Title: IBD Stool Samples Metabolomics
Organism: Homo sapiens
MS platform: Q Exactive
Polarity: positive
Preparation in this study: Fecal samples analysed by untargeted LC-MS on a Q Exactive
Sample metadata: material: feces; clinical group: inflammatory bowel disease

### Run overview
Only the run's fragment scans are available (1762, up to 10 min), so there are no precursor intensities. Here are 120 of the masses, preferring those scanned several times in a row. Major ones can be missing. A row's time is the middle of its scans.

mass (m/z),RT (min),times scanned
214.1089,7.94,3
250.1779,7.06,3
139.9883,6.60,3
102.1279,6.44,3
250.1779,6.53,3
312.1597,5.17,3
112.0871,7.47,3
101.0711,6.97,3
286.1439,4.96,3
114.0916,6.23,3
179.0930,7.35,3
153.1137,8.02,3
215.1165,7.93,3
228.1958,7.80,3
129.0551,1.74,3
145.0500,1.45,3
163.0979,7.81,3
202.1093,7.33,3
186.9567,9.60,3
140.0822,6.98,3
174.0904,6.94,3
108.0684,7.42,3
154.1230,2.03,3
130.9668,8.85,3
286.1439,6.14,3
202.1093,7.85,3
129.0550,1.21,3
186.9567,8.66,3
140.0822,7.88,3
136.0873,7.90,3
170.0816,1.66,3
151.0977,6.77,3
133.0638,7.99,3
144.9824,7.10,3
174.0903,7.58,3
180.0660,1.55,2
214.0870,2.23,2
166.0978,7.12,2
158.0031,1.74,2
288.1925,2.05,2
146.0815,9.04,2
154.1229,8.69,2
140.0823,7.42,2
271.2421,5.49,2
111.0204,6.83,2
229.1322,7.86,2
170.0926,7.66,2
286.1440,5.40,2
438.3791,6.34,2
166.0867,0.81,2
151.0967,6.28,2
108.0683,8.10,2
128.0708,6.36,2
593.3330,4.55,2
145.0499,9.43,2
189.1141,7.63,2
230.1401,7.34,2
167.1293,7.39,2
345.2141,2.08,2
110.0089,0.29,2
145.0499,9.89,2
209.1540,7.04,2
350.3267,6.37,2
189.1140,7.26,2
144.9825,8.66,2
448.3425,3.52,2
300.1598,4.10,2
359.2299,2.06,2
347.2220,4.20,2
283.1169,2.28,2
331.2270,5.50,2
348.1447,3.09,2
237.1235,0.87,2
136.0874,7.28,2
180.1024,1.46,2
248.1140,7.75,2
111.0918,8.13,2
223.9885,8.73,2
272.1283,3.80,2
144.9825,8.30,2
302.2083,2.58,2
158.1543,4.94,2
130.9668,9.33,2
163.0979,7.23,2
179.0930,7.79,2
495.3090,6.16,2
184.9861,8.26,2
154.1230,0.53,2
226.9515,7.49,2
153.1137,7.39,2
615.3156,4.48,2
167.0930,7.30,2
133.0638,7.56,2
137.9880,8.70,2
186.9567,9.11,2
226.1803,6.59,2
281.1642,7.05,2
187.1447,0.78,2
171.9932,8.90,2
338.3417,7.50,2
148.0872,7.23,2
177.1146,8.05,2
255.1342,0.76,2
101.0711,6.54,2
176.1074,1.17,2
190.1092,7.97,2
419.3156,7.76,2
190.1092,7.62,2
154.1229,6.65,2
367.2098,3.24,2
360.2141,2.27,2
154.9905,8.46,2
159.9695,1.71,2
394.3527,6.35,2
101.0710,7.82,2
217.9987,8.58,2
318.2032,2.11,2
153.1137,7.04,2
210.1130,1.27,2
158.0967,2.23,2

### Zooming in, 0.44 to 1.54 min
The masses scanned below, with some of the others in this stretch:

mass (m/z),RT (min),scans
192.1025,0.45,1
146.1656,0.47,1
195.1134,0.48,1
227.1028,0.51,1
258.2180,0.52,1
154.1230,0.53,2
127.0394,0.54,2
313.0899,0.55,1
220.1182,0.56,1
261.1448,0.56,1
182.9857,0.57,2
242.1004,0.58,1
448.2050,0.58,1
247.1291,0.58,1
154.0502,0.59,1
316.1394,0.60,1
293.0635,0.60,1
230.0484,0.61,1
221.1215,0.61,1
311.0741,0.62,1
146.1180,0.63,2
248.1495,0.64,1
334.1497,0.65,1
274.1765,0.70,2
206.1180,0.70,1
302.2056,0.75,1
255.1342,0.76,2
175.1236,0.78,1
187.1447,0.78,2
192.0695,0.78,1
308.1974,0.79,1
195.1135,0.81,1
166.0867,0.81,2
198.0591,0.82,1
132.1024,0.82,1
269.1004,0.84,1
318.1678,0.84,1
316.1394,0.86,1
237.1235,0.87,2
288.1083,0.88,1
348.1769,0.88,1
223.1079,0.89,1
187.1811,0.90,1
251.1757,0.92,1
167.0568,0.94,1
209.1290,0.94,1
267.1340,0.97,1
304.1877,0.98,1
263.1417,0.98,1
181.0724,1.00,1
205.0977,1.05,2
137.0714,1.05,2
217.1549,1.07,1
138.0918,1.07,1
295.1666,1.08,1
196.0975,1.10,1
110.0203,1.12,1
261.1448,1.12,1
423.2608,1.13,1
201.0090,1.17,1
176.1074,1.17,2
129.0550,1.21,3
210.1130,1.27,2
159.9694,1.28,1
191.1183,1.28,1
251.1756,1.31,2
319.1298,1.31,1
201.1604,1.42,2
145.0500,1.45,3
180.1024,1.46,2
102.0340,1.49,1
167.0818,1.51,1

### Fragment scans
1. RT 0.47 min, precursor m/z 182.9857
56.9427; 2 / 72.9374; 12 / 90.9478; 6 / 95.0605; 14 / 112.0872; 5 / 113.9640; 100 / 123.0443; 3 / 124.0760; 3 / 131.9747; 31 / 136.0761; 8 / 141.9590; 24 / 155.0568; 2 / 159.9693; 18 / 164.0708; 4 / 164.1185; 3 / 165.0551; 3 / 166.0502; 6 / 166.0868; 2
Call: Likely inorganic or metal-containing ion.

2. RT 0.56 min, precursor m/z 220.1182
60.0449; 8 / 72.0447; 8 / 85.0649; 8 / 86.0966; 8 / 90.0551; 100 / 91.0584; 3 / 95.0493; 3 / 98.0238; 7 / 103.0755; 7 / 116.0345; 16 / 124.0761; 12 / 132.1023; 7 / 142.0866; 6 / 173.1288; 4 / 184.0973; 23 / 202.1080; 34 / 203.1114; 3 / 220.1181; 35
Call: [M+H]+, C9H17NO5, C(CC(=O)O)NC(=O)C(O)C(C)(C)CO, pantothenic acid [level 2].
Annotated peaks:
  72.0447: C3H6NO+
  85.0649: C5H9O+
  86.0966: C5H12N+
  90.0551: C3H8NO2+
  95.0493: C6H7O+
  98.0238: C4H4NO2+
  103.0755: C5H11O2+ (*C(O)C(C)(C)CO)
  116.0345: C4H6NO3+ (*C(=O)NCCC(=O)O)
  124.0761: C7H10NO+
  142.0866: C7H12NO2+
  184.0973: C9H14NO3+
  202.1080: C9H16NO4+
  220.1181: precursor

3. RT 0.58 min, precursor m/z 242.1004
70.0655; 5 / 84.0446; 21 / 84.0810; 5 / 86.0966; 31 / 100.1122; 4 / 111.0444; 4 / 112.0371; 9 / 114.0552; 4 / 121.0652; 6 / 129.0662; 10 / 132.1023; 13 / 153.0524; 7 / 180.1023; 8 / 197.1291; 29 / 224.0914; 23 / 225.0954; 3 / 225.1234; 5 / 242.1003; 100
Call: Comes out with scan 2, and the two masses fit one molecule, C9H17NO5, as [M+H]+ there and [M+Na]+ here. Tentatively pantothenic acid, CC(C)(CO)C(O)C(=O)NCCC(=O)O (C9H17NO5, [M+Na]+).
Structure candidates for C9H17NO5 [M+Na]+, most likely first:
  pantothenic acid, CC(C)(CO)C(O)C(=O)NCCC(=O)O 0.58
  other 0.42
Annotated peaks:
  70.0655: C4H8N+
  84.0446: C4H6NO+
  84.0810: C5H10N+
  86.0966: C5H12N+
  100.1122: C6H14N+
  111.0444: C6H7O2+
  112.0371: C3H7NNaO2+
  114.0552: C5H8NO2+
  121.0652: C8H9O+
  132.1023: C6H14NO2+
  153.0524: C6H10NaO3+
  242.1003: precursor

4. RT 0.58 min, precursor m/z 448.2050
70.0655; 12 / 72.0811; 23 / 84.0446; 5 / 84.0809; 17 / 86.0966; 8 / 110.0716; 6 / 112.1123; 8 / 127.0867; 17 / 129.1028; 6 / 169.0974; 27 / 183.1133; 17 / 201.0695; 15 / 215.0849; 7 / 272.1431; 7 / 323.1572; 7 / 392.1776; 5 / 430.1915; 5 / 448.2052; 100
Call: Low-mass fragments fit 169.0974 C8H13N2O2+, 129.1028 C6H13N2O+, 127.0867 C6H11N2O+, 112.1123 C7H14N+, 110.0716 C5H8N3+, 86.0966 C5H12N+, 84.0809 C5H10N+, 84.0446 C4H6NO+, 72.0811 C4H10N+, 70.0655 C4H8N+. Possible markers: 110.0716 (histidine immonium), 86.0966 (leucine or isoleucine immonium), 84.0809 (lysine or pipecolate immonium). Formula candidates: C26H30N3O2S+ 0.14.

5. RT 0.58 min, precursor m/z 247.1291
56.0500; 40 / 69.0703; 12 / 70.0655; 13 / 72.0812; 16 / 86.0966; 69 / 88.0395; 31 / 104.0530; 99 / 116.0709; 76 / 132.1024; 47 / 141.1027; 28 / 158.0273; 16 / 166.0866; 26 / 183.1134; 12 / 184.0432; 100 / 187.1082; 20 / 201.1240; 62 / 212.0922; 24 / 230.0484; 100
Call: Likely formula C10H18N2O5 ([M+H]+, ion C10H19N2O5+).
Structure candidates for C10H18N2O5 [M+H]+, most likely first:
  Asp-Ile, CCC(C)C(NC(=O)C(N)CC(=O)O)C(=O)O 0.17
  aspartylleucine, CC(C)CC(NC(=O)C(N)CC(=O)O)C(=O)O 0.07
  other 0.76
Annotated peaks:
  56.0500: C3H6N+
  69.0703: C5H9+
  70.0655: C4H8N+
  72.0812: C4H10N+
  86.0966: C5H12N+
  88.0395: C3H6NO2+
  116.0709: C5H10NO2+
  132.1024: C6H14NO2+
  141.1027: C7H13N2O+
  166.0866: C9H12NO2+
  183.1134: C9H15N2O2+
  187.1082: C8H15N2O3+
  201.1240: C9H17N2O3+
  212.0922: C10H14NO4+

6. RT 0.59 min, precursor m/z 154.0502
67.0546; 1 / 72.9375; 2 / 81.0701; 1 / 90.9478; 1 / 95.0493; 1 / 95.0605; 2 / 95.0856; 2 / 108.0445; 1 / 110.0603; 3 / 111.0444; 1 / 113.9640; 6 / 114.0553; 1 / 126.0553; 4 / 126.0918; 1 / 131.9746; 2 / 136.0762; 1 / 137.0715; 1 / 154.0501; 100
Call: Ion formula probably C7H8NO3+.

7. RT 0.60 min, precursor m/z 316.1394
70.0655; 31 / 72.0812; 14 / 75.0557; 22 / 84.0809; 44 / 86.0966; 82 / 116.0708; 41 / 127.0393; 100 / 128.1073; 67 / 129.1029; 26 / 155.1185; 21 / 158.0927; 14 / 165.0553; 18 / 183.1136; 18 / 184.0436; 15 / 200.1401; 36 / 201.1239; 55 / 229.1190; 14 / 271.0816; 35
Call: Ion formula probably C14H22NO7+. This ion alone may not settle the call.
Annotated peaks:
  70.0655: C4H8N+
  72.0812: C4H10N+
  84.0809: C5H10N+
  86.0966: C5H12N+
  116.0708: C5H10NO2+
  127.0393: C6H7O3+
  128.1073: C7H14NO+
  165.0553: C9H9O3+
  271.0816: C12H15O7+

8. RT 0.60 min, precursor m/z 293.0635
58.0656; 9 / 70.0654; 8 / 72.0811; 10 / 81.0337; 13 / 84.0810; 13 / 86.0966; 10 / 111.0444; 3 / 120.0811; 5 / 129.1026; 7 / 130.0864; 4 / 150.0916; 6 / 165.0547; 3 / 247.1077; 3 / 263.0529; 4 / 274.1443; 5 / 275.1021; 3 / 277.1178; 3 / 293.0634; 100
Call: Losses from the precursor: CH2O to 263.0529. Low-mass fragments fit 130.0864 C6H12NO2+, 129.1026 C6H13N2O+, 111.0444 C6H7O2+, 86.0966 C5H12N+, 84.0810 C5H10N+, 81.0337 C5H5O+, 72.0811 C4H10N+, 70.0654 C4H8N+, 58.0656 C3H8N+. Possible markers: 86.0966 (leucine or isoleucine immonium), 84.0810 (lysine or pipecolate immonium), 70.0654 (proline immonium).

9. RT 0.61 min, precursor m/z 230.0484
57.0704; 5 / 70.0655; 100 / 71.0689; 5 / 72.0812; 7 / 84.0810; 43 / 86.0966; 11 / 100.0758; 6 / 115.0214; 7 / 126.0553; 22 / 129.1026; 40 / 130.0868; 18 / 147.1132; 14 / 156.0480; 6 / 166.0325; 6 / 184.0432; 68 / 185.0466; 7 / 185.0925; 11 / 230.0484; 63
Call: Likely formula C9H11NO4S ([M+H]+, ion C9H12NO4S+).
Structure candidates for C9H11NO4S [M+H]+, most likely first:
  CC1=C(C)C(=O)N(C(CS)C(=O)O)C1=O (in silico) 0.07
  CC1=C(O)C(=O)C2(C)SCC(C(=O)O)N12 0.05
  other 0.88
Annotated peaks:
  57.0704: C4H9+
  70.0655: C4H8N+
  84.0810: C5H10N+
  100.0758: C5H10NO+
  115.0214: C5H7OS+
  126.0553: C6H8NO2+
  130.0868: C6H12NO2+
  156.0480: C7H10NOS+
  166.0325: C8H8NOS+
  184.0432: C8H10NO2S+
  230.0484: precursor

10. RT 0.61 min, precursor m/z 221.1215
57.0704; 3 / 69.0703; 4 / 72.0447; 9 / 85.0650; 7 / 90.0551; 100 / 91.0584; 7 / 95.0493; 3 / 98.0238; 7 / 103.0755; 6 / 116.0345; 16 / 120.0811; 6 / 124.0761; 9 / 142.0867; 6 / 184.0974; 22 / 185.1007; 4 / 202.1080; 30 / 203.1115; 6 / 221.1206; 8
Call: [M+H]+ of C9H17NO5, probably pantothenic acid, CC(C)(CO)C(O)C(=O)NCCC(=O)O. What was isolated is the M+1 isotope of that ion.

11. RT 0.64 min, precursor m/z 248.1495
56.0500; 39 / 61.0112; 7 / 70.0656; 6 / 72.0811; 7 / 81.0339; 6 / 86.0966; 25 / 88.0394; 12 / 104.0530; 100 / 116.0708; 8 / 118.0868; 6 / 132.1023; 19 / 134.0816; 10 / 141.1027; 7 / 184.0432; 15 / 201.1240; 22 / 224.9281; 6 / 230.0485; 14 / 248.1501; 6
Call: Likely formula C11H21NO5 ([M+H]+, ion C11H22NO5+).

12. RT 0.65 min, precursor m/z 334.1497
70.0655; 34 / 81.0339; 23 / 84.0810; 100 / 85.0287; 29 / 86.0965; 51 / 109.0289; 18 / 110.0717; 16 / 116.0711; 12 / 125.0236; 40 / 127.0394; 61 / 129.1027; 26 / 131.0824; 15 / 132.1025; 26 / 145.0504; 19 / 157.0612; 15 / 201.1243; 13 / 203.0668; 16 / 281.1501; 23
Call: Ion formula probably C14H24NO8+. This ion alone may not settle the call.
Annotated peaks:
  70.0655: C4H8N+
  81.0339: C5H5O+
  84.0810: C5H10N+
  85.0287: C4H5O2+
  86.0965: C5H12N+
  109.0289: C6H5O2+
  116.0711: C5H10NO2+
  125.0236: C6H5O3+
  127.0394: C6H7O3+
  132.1025: C6H14NO2+
  145.0504: C6H9O4+

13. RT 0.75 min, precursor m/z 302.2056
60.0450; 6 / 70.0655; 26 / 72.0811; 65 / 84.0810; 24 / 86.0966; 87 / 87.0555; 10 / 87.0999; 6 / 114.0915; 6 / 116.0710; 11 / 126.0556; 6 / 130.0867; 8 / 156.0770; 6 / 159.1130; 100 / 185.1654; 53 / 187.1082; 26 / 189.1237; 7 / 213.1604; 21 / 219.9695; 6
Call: Low-mass fragments fit 114.0915 C6H12NO+, 87.0555 C3H7N2O+, 86.0966 C5H12N+, 84.0810 C5H10N+, 72.0811 C4H10N+, 70.0655 C4H8N+, 60.0450 C2H6NO+. Possible markers: 86.0966 (leucine or isoleucine immonium), 84.0810 (lysine or pipecolate immonium), 70.0655 (proline immonium).

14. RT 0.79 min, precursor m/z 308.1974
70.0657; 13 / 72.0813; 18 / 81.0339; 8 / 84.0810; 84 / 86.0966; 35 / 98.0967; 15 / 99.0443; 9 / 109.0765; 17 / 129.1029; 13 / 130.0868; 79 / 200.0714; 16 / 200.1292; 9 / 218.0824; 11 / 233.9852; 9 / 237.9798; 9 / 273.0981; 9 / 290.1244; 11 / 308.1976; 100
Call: Likely formula C16H25N3O3 ([M+H]+, ion C16H26N3O3+).
Annotated peaks:
  70.0657: C4H8N+
  72.0813: C4H10N+
  81.0339: C5H5O+
  84.0810: C5H10N+
  86.0966: C5H12N+
  98.0967: C6H12N+
  99.0443: C5H7O2+
  109.0765: C6H9N2+
  129.1029: C6H13N2O+
  130.0868: C6H12NO2+
  200.1292: C10H18NO3+
  308.1976: precursor

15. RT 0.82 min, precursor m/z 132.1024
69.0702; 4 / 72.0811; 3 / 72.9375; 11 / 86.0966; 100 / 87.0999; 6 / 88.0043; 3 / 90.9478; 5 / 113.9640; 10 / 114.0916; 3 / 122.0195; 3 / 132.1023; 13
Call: Likely formula C6H13NO2 ([M+H]+, ion C6H14NO2+).
Structure candidates for C6H13NO2 [M+H]+, most likely first:
  Leucine, CC(C)CC(N)C(=O)O 0.29
  Isoleucine, CCC(C)C(N)C(=O)O 0.12
  Norleucine, CCCCC(N)C(=O)O 0.05
  other 0.54
Annotated peaks:
  69.0702: C5H9+
  86.0966: C5H12N+
  132.1023: precursor

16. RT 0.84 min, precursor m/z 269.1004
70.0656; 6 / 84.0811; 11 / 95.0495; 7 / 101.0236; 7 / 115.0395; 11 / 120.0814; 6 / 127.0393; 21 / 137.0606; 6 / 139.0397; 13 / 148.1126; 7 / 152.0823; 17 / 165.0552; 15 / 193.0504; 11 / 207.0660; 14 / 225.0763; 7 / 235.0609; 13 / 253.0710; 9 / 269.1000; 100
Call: Low-mass fragments fit 152.0823 C7H10N3O+, 148.1126 C10H14N+, 127.0393 C6H7O3+, 120.0814 C8H10N+, 115.0395 C5H7O3+, 101.0236 C4H5O3+, 95.0495 C6H7O+, 84.0811 C5H10N+, 70.0656 C4H8N+. Possible markers: 120.0814 (phenylalanine immonium), 84.0811 (lysine or pipecolate immonium), 70.0656 (proline immonium).

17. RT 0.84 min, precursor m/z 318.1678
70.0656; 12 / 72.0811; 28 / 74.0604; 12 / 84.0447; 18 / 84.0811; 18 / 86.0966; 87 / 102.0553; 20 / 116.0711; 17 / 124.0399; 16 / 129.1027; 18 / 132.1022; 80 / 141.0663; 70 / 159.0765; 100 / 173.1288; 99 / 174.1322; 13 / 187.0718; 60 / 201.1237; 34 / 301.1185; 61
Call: Likely formula C13H23N3O6 ([M+H]+, ion C13H24N3O6+).
Annotated peaks:
  70.0656: C4H8N+
  72.0811: C4H10N+
  74.0604: C3H8NO+
  84.0447: C4H6NO+
  84.0811: C5H10N+
  86.0966: C5H12N+
  102.0553: C4H8NO2+
  116.0711: C5H10NO2+
  124.0399: C6H6NO2+
  129.1027: C6H13N2O+
  132.1022: C6H14NO2+
  141.0663: C6H9N2O2+
  159.0765: C6H11N2O3+
  173.1288: C8H17N2O2+
  187.0718: C7H11N2O4+
  201.1237: C9H17N2O3+

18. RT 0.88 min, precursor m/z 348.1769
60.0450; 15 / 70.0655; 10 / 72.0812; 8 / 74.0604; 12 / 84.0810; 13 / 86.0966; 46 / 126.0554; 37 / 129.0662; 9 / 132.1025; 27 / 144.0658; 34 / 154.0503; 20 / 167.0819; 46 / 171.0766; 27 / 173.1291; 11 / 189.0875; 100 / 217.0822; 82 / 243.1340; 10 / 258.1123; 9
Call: Likely formula C14H25N3O7 ([M+H]+, ion C14H26N3O7+).
Annotated peaks:
  60.0450: C2H6NO+
  70.0655: C4H8N+
  72.0812: C4H10N+
  74.0604: C3H8NO+
  84.0810: C5H10N+
  86.0966: C5H12N+
  126.0554: C6H8NO2+
  129.0662: C5H9N2O2+
  132.1025: C6H14NO2+
  144.0658: C6H10NO3+
  154.0503: C7H8NO3+
  167.0819: C8H11N2O2+
  171.0766: C7H11N2O3+
  173.1291: C8H17N2O2+
  189.0875: C7H13N2O4+
  217.0822: C8H13N2O5+
  243.1340: C11H19N2O4+

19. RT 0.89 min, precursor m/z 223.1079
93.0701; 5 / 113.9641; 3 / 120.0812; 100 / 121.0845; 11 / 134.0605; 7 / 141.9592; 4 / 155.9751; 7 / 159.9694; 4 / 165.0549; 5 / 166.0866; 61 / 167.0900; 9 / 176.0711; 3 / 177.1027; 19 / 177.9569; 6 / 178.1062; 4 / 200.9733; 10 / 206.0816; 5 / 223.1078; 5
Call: C11H14N2O3, [M+H]+: Glycyl-L-phenylalanine or an isomer (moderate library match). NCC(=O)NC(Cc1ccccc1)C(=O)O.
Annotated peaks:
  93.0701: C7H9+
  120.0812: C8H10N+
  134.0605: C8H8NO+
  165.0549: C9H9O3+
  166.0866: C9H12NO2+
  176.0711: C10H10NO2+
  177.1027: C10H13N2O+
  206.0816: C11H12NO3+
  223.1078: precursor

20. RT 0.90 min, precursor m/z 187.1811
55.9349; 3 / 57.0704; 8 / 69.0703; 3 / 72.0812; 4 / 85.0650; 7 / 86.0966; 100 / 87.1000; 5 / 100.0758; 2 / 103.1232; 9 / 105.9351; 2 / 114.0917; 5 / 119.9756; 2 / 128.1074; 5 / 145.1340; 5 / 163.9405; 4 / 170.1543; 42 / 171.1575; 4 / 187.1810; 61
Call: Likely formula C10H22N2O ([M+H]+, ion C10H23N2O+).
Structure candidates for C10H22N2O [M+H]+, most likely first:
  C5:0 Cadaverine, CCCCC(=O)NCCCCCN (in silico) 0.06
  N-(5-aminopentyl)-3-methylbutanamide, CC(C)CC(=O)NCCCCCN (in silico) 0.05
  other 0.89
Annotated peaks:
  57.0704: C4H9+
  85.0650: C5H9O+
  86.0966: C5H12N+
  103.1232: C5H15N2+
  114.0917: C6H12NO+
  128.1074: C7H14NO+
  145.1340: C7H17N2O+
  170.1543: C10H20NO+
  187.1810: precursor

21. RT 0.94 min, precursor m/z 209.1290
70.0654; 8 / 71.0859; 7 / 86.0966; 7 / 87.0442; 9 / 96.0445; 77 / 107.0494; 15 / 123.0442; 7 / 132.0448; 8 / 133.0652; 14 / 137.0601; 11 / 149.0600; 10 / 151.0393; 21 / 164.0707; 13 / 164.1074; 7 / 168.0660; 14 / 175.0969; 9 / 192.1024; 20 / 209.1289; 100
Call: The ion is C11H17N2O2+.
Annotated peaks:
  70.0654: C4H8N+
  71.0859: C5H11+
  86.0966: C5H12N+
  87.0442: C4H7O2+
  96.0445: C5H6NO+
  107.0494: C7H7O+
  123.0442: C7H7O2+
  132.0448: C8H6NO+
  133.0652: C9H9O+
  137.0601: C8H9O2+
  149.0600: C9H9O2+
  164.0707: C9H10NO2+
  164.1074: C10H14NO+
  192.1024: C11H14NO2+
  209.1289: precursor

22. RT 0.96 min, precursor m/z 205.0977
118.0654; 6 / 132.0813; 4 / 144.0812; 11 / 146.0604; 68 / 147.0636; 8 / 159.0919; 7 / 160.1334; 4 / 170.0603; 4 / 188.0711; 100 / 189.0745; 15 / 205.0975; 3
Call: [M+H]+ of Tryptophan (C11H12N2O2); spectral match. NC(Cc1c[nH]c2ccccc12)C(=O)O Alternative with the same formula: O=C(O)CNCc1c[nH]c2ccccc12.
Annotated peaks:
  118.0654: C8H8N+
  132.0813: C9H10N+
  144.0812: C10H10N+
  146.0604: C9H8NO+
  159.0919: C10H11N2+
  170.0603: C11H8NO+
  188.0711: C11H10NO2+
  205.0975: precursor

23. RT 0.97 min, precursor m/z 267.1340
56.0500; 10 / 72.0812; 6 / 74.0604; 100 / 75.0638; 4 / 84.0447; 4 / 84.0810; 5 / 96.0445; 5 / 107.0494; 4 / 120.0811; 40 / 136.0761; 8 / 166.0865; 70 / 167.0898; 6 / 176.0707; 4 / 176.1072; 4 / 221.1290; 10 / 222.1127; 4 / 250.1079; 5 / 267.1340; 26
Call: Level 2: H-Thr-Phe-OH | C13H18N2O4 | [M+H]+ | CC(O)C(N)C(=O)NC(Cc1ccccc1)C(=O)O Stereochemistry is not determined.
Annotated peaks:
  56.0500: C3H6N+
  72.0812: C4H10N+
  74.0604: C3H8NO+
  84.0447: C4H6NO+
  84.0810: C5H10N+
  120.0811: C8H10N+ phenylalanine immonium
  136.0761: C8H10NO+
  166.0865: C9H12NO2+ (*NC(Cc1ccccc1)C(=O)O)
  176.1072: C11H14NO+
  221.1290: C12H17N2O2+
  267.1340: precursor

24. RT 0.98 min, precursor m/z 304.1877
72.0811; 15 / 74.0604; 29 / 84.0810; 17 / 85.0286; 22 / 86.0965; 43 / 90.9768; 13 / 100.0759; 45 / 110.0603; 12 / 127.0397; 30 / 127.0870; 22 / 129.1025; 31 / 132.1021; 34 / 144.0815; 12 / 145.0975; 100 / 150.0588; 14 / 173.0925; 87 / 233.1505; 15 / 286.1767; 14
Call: Likely formula C13H25N3O5 ([M+H]+, ion C13H26N3O5+).
Structure candidates for C13H25N3O5 [M+H]+, most likely first:
  Thr-Ala-Ile, CCC(C)C(NC(=O)C(C)NC(=O)C(N)C(C)O)C(=O)O 0.08
  Thr-Ala-Leu, CC(C)CC(NC(=O)C(C)NC(=O)C(N)C(C)O)C(=O)O 0.05
  Ala-Thr-Ile, CCC(C)C(NC(=O)C(NC(=O)C(C)N)C(C)O)C(=O)O 0.03
  other 0.84
Annotated peaks:
  72.0811: C4H10N+
  74.0604: C3H8NO+
  84.0810: C5H10N+
  85.0286: C4H5O2+
  86.0965: C5H12N+
  100.0759: C5H10NO+
  110.0603: C6H8NO+
  127.0397: C6H7O3+
  127.0870: C6H11N2O+
  129.1025: C6H13N2O+
  132.1021: C6H14NO2+
  144.0815: C10H10N+
  145.0975: C6H13N2O2+
  173.0925: C7H13N2O3+
  233.1505: C10H21N2O4+
  286.1767: C13H24N3O4+

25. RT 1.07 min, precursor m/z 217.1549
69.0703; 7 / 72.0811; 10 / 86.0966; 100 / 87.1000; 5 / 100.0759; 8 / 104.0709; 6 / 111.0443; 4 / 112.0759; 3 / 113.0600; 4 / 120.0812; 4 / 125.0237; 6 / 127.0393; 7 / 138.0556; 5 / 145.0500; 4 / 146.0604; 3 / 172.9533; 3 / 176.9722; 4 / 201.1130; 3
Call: Likely formula C10H20N2O3 ([M+H]+, ion C10H21N2O3+).
Annotated peaks:
  69.0703: C5H9+
  72.0811: C4H10N+
  86.0966: C5H12N+
  100.0759: C5H10NO+
  104.0709: C4H10NO2+
  111.0443: C6H7O2+
  113.0600: C6H9O2+

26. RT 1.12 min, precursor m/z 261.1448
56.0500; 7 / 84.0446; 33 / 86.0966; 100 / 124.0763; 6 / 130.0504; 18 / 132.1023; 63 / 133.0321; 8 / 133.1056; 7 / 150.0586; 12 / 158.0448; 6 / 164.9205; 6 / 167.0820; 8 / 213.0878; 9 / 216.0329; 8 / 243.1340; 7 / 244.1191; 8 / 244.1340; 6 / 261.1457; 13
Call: C11H20N2O5, [M+H]+: gamma-Glutamylleucine or an isomer (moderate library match). CC(C)CC(N=C(O)CCC(N)C(=O)O)C(=O)O.
Annotated peaks:
  56.0500: C3H6N+
  84.0446: C4H6NO+
  86.0966: C5H12N+
  130.0504: C5H8NO3+
  132.1023: C6H14NO2+
  243.1340: C11H19N2O4+
  244.1191: C11H18NO5+
  261.1457: precursor

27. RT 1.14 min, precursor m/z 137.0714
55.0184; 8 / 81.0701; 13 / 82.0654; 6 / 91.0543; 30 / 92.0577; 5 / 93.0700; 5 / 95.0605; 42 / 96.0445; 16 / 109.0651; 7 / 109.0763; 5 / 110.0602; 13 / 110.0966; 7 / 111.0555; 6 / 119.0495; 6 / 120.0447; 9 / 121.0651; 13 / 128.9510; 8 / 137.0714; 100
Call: The ion is C7H9N2O+.
Annotated peaks:
  55.0184: C3H3O+
  81.0701: C6H9+
  82.0654: C5H8N+
  95.0605: C5H7N2+
  96.0445: C5H6NO+
  109.0763: C6H9N2+
  110.0602: C6H8NO+
  111.0555: C5H7N2O+
  120.0447: C7H6NO+
  137.0714: precursor

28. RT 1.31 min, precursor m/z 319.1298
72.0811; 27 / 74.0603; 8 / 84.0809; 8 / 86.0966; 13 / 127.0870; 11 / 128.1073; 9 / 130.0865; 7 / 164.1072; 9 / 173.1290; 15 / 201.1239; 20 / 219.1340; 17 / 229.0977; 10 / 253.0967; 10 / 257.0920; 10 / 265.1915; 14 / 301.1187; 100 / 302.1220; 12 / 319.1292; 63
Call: Ion formula probably C16H19N2O5+. A better scan would help confirm this.
Structure candidates for C16H18N2O5 [M+H]+, most likely first:
  OCc1cc2c([nH]c3ccccc32)c(C(O)C(O)C(O)CO)n1 0.07
  1-(1H-perimidin-2-yl)pentane-1,2,3,4,5-pentol, OCC(O)C(O)C(O)C(O)C1=Nc2cccc3cccc(c23)N1 0.03
  other 0.90
Annotated peaks:
  72.0811: C4H10N+
  74.0603: C3H8NO+
  84.0809: C5H10N+
  86.0966: C5H12N+
  127.0870: C6H11N2O+
  128.1073: C7H14NO+
  130.0865: C6H12NO2+
  164.1072: C10H14NO+
  229.0977: C13H13N2O2+
  257.0920: C14H13N2O3+
  301.1187: C16H17N2O4+
  319.1292: precursor

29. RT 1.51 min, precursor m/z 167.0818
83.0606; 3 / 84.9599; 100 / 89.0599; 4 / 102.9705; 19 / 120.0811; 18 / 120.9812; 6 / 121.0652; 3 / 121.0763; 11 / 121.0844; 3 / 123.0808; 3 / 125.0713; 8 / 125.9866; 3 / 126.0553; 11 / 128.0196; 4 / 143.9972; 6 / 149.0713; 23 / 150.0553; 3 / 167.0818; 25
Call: The ion is C8H11N2O2+. Some main peaks are unassigned, so the spectrum may be mixed.

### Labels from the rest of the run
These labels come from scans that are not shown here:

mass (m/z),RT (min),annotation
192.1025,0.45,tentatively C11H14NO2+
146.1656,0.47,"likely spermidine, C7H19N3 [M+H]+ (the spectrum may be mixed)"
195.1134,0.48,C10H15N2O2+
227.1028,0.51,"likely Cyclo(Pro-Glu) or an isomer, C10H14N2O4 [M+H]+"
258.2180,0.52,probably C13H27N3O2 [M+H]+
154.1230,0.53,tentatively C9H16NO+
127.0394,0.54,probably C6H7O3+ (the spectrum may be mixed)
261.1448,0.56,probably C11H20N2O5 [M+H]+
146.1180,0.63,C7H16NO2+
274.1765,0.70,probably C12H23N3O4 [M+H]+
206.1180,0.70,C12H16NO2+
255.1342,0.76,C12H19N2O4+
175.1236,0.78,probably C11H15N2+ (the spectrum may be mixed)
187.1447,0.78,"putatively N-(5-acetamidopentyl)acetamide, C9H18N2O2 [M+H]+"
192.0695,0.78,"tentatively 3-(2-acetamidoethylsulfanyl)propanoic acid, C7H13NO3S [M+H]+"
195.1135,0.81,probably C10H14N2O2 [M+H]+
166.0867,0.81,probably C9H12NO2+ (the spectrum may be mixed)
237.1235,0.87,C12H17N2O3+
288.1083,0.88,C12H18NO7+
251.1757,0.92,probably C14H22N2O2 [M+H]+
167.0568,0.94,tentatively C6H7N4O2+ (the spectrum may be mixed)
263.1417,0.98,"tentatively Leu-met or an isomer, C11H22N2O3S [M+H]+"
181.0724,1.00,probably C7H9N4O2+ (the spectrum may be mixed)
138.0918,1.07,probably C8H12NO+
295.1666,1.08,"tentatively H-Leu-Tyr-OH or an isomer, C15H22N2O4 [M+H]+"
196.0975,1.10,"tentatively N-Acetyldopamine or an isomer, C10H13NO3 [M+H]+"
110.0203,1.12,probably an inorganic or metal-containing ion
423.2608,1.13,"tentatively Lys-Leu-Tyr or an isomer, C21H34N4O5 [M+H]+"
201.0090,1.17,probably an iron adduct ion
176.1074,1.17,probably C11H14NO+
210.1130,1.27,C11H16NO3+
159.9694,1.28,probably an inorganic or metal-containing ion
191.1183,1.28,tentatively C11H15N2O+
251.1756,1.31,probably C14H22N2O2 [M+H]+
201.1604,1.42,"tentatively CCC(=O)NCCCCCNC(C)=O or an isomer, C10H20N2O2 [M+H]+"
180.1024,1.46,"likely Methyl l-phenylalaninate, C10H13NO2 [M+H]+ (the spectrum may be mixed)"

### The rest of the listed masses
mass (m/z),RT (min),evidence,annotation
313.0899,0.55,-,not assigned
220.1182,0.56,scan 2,"putatively pantothenic acid, C9H17NO5 [M+H]+"
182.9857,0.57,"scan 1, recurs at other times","probably an inorganic or metal-containing ion (perhaps background, or a peak's tail)"
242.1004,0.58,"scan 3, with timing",probably [M+Na]+ of the molecule that gives 220.1182 (putatively pantothenic acid)
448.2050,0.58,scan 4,not assigned
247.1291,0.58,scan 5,probably C10H18N2O5 [M+H]+
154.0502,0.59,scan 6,tentatively C7H8NO3+
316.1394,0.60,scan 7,tentatively C14H22NO7+
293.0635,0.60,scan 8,not assigned
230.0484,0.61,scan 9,probably C9H11NO4S [M+H]+
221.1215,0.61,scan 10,perhaps an isotope peak of C9H18NO5+
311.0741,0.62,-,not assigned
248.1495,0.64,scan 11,probably C11H21NO5 [M+H]+
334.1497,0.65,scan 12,tentatively C14H24NO8+
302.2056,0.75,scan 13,not assigned
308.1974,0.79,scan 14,probably C16H25N3O3 [M+H]+
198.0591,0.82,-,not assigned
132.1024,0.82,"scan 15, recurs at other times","probably C6H13NO2 [M+H]+ (perhaps background, or a peak's tail)"
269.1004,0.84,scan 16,not assigned
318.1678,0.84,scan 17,probably C13H23N3O6 [M+H]+
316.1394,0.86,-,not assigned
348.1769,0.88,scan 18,probably C14H25N3O7 [M+H]+
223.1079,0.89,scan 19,"tentatively Glycyl-L-phenylalanine or an isomer, C11H14N2O3 [M+H]+"
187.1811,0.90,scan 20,probably C10H22N2O [M+H]+
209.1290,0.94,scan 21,C11H17N2O2+
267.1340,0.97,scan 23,"putatively H-Thr-Phe-OH, C13H18N2O4 [M+H]+"
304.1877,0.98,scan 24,probably C13H25N3O5 [M+H]+
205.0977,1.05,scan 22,"putatively Tryptophan or an isomer, C11H12N2O2 [M+H]+"
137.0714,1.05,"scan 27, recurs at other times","C7H9N2O+ (perhaps background, or a peak's tail)"
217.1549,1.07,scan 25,probably C10H20N2O3 [M+H]+
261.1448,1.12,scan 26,"tentatively gamma-Glutamylleucine or an isomer, C11H20N2O5 [M+H]+"
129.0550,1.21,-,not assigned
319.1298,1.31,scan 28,tentatively C16H19N2O5+
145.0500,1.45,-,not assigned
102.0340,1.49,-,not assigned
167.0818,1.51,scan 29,probably C8H11N2O2+ (the spectrum may be mixed)

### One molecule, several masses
- At 0.56 min, 2 masses probably come from one molecule, putatively pantothenic acid (C9H17NO5): 220.1182 [M+H]+ and 242.1004 [M+Na]+.